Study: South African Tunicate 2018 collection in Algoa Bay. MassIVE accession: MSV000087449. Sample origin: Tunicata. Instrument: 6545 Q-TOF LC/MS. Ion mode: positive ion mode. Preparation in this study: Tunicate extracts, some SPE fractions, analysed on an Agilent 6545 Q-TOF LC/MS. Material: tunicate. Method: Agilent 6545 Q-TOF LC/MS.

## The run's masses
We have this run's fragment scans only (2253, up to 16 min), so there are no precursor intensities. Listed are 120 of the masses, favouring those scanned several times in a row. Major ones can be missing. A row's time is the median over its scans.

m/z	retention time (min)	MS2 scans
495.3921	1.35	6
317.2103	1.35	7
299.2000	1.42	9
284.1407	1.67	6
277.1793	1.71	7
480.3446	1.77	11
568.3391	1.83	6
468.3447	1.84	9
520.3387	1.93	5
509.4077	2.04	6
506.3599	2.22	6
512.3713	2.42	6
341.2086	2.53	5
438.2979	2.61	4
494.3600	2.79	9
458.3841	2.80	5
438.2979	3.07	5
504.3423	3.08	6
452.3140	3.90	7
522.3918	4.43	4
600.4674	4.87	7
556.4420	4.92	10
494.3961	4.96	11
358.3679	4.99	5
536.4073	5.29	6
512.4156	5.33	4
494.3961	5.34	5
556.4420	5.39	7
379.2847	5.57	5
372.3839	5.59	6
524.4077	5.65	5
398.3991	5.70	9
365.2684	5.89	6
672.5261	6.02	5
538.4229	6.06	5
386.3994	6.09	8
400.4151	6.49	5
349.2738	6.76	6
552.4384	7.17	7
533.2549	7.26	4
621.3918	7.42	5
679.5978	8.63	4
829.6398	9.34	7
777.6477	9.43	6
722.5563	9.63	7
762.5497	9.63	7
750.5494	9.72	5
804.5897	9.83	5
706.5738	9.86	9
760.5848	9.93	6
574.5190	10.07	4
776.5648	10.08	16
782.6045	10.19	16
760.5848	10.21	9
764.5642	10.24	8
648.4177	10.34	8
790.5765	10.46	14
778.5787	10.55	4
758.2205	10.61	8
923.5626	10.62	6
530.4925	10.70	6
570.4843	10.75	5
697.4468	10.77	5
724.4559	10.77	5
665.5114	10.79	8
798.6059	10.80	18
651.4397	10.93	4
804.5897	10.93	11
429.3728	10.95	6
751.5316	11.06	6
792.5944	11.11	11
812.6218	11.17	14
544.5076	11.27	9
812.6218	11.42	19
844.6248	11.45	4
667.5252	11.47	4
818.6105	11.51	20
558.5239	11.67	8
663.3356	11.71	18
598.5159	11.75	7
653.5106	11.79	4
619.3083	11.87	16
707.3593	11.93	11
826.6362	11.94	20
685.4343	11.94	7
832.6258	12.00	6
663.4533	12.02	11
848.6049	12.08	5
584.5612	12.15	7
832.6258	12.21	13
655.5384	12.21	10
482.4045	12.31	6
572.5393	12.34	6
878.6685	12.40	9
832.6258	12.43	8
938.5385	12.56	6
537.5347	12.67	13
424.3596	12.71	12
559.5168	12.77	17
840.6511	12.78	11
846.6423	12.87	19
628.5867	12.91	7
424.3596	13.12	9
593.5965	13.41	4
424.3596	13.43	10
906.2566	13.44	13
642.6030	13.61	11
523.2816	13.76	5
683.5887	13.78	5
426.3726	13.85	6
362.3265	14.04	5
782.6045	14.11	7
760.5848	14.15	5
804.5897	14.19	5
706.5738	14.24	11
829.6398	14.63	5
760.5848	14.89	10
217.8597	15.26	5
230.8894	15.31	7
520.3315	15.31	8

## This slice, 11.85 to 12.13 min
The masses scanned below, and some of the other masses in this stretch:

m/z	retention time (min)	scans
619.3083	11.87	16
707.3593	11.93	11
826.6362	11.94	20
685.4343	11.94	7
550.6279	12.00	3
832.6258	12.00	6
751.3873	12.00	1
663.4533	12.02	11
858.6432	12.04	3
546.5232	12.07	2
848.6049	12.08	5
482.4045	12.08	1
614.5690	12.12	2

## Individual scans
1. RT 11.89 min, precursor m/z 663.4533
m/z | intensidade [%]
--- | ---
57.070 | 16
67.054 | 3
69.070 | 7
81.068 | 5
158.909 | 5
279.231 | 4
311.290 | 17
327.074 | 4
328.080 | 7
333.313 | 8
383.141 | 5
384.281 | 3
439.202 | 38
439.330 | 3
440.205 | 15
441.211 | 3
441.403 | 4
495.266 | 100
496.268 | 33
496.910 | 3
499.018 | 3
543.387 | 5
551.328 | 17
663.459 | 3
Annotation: [M+H]+ of C42H63O4P, probably Tris(2,4-di-tert-butylphenyl)phosphate, CC(C)(C)c1ccc(OP(=O)(Oc2ccc(C(C)(C)C)cc2C(C)(C)C)Oc2ccc(C(C)(C)C)cc2C(C)(C)C)c(C(C)(C)C)c1. Likely class: Organic phosphoric acids and derivatives.
Ranked candidates for C42H63O4P [M+H]+:
  Tris(2,4-di-tert-butylphenyl)phosphate, CC(C)(C)c1ccc(OP(=O)(Oc2ccc(C(C)(C)C)cc2C(C)(C)C)Oc2ccc(C(C)(C)C)cc2C(C)(C)C)c(C(C)(C)C)c1 0.78
  not listed 0.22

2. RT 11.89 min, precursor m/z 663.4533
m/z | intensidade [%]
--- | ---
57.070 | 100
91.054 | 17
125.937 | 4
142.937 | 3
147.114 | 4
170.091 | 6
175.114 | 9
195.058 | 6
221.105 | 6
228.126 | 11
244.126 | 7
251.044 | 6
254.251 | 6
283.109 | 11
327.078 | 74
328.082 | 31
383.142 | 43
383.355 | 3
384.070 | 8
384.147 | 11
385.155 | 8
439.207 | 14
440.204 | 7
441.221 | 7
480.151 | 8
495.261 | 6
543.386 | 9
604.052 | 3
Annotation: [M+H]+ of C42H63O4P; best candidate, uncertain: Tris(2,4-di-tert-butylphenyl)phosphate, CC(C)(C)c1ccc(OP(=O)(Oc2ccc(C(C)(C)C)cc2C(C)(C)C)Oc2ccc(C(C)(C)C)cc2C(C)(C)C)c(C(C)(C)C)c1. A better scan would help confirm this.
Ranked candidates for C42H63O4P [M+H]+:
  Tris(2,4-di-tert-butylphenyl)phosphate, CC(C)(C)c1ccc(OP(=O)(Oc2ccc(C(C)(C)C)cc2C(C)(C)C)Oc2ccc(C(C)(C)C)cc2C(C)(C)C)c(C(C)(C)C)c1 0.53
  not listed 0.47

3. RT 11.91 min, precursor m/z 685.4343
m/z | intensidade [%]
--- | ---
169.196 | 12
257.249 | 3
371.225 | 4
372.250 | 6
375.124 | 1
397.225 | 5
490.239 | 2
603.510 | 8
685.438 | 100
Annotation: Appears at about the same time as scan 1, and the two masses fit one molecule, C42H63O4P, as [M+H]+ there and [M+Na]+ here. That would make the ion C42H63NaO4P+.

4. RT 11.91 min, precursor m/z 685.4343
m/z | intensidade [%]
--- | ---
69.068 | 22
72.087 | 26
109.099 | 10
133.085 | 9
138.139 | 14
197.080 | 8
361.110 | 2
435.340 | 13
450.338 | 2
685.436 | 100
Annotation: Appears at about the same time as scan 1, and the two masses fit one molecule, C42H63O4P, as [M+H]+ there and [M+Na]+ here. That would make the ion C42H63NaO4P+.

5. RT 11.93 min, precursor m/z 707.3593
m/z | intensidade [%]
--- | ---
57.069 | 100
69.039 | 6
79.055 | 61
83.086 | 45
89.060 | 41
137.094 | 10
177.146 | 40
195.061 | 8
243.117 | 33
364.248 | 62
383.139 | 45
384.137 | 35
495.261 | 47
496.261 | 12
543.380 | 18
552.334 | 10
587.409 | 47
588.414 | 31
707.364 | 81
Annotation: Fragments with one fitting formula: 89.060 C4H9O2+, 83.086 C6H11+, 79.055 C6H7+, 57.069 C4H9+. Often a marker: 89.060 (polyethylene glycol unit); isomers are possible. No confident formula. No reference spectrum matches.

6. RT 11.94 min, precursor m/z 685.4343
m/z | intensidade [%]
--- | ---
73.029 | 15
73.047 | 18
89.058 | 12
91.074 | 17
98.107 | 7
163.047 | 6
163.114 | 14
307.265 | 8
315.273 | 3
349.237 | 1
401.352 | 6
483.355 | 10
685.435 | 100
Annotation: Appears at about the same time as scan 1, and together they fit one molecule, C42H63O4P, as [M+H]+ there and [M+Na]+ here. So this ion is probably C42H63NaO4P+.

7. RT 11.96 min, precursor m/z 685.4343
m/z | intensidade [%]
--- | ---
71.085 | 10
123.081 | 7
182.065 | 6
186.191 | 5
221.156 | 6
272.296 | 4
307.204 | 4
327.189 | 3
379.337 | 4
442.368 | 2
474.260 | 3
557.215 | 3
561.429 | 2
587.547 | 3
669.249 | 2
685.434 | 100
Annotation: Comes out with scan 1, and the two masses fit one molecule, C42H63O4P, as [M+H]+ there and [M+Na]+ here. That would make the ion C42H63NaO4P+.

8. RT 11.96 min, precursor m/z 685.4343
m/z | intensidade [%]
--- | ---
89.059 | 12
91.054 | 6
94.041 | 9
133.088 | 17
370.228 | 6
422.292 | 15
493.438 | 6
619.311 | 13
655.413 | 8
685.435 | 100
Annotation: Appears at about the same time as scan 1, and the two masses fit one molecule, C42H63O4P, as [M+H]+ there and [M+Na]+ here. That would make the ion C42H63NaO4P+.

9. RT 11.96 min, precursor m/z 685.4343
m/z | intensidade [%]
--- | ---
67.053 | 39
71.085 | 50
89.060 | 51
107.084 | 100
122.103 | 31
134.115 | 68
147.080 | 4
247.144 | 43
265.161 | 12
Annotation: Elutes with scan 1, and together they fit one molecule, C42H63O4P, as [M+H]+ there and [M+Na]+ here. [M+Na]+ of C42H63O4P, probably Tris(2,4-di-tert-butylphenyl)phosphate, CC(C)(C)c1ccc(OP(=O)(Oc2ccc(C(C)(C)C)cc2C(C)(C)C)Oc2ccc(C(C)(C)C)cc2C(C)(C)C)c(C(C)(C)C)c1. Likely class: Organic phosphoric acids and derivatives. This ion alone may not settle the call.

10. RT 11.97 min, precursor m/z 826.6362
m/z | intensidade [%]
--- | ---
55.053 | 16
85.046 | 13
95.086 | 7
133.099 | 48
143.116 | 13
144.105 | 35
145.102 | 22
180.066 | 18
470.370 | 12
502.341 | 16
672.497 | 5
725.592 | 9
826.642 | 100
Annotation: Fragments with one fitting formula: 145.102 C11H13+, 55.053 C4H7+. No confident formula. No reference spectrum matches.

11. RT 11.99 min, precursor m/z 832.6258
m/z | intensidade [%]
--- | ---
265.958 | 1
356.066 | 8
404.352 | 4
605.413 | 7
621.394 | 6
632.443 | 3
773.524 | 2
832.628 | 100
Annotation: Best ion formula, uncertain: C47H87NNaO9+. A better scan would help confirm this.

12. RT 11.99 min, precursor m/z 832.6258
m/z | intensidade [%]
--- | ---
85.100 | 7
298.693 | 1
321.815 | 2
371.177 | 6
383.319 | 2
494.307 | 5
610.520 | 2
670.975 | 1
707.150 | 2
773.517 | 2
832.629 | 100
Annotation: Best ion formula, uncertain: C47H87NNaO9+. A better scan would help confirm this.

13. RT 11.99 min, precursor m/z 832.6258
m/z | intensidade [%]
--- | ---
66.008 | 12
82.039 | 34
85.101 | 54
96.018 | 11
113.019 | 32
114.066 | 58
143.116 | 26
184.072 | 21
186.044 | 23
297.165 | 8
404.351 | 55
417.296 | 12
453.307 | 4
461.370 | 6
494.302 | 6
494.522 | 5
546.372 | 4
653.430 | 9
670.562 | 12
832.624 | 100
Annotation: Fragments with one fitting formula: 96.018 C3H2N3O+, 85.101 C6H13+, 82.039 C3H4N3+. No confident formula. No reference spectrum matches.

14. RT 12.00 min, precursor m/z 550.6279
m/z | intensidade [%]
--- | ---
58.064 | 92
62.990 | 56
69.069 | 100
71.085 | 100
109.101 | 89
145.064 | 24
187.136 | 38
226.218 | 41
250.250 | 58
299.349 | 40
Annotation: Peaks explained: 71.085 C5H11+, 69.069 C5H9+, 58.064 C3H8N+. The ion is C38H80N+.

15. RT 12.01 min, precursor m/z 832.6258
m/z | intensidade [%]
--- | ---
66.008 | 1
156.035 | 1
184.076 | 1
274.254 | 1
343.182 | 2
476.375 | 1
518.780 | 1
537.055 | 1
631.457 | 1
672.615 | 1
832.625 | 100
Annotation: Best ion formula, uncertain: C47H87NNaO9+. A better scan would help confirm this.

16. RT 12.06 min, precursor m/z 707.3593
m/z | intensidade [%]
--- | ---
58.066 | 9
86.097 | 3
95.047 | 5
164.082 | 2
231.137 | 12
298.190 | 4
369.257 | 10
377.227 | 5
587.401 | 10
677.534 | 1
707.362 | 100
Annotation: Fragments with one fitting formula: 86.097 C5H12N+, 58.066 C3H8N+. Often a marker: 86.097 (leucine or isoleucine immonium); isomers are possible. No confident formula. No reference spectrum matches.

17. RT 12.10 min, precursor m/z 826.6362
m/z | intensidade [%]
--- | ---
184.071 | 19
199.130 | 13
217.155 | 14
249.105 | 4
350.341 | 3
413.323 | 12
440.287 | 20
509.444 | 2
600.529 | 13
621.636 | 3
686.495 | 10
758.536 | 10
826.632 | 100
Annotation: The ion is best explained as C47H89NO8P+.

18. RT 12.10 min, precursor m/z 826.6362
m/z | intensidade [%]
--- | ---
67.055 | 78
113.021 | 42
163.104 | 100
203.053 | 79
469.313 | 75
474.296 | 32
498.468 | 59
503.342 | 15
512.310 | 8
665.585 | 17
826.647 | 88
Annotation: Best ion formula, uncertain: C45H89NNaO10+.

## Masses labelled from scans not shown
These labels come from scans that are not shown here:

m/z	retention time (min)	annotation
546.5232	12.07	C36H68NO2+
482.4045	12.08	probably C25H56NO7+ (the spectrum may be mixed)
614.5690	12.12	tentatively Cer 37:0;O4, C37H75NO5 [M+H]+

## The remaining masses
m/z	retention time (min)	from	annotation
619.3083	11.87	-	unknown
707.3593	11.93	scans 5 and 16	unknown
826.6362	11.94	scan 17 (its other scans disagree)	C47H89NO8P+
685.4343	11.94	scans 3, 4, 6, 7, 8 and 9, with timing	probably [M+Na]+ of the molecule that gives 663.4533 (likely Tris(2,4-di-tert-butylphenyl)phosphate), usually a lab contaminant
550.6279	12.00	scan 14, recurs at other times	probably C38H80N+ (perhaps background, or a peak's tail)
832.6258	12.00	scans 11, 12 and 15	tentatively C47H87NNaO9+
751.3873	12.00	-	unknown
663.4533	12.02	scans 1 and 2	likely Tris(2,4-di-tert-butylphenyl)phosphate, C42H63O4P [M+H]+, usually a lab contaminant
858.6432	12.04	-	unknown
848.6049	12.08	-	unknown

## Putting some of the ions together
- At 12.02 min, 2 masses probably come from one molecule, likely Tris(2,4-di-tert-butylphenyl)phosphate (C42H63O4P), usually a lab contaminant: 663.4533 [M+H]+ and 685.4343 [M+Na]+.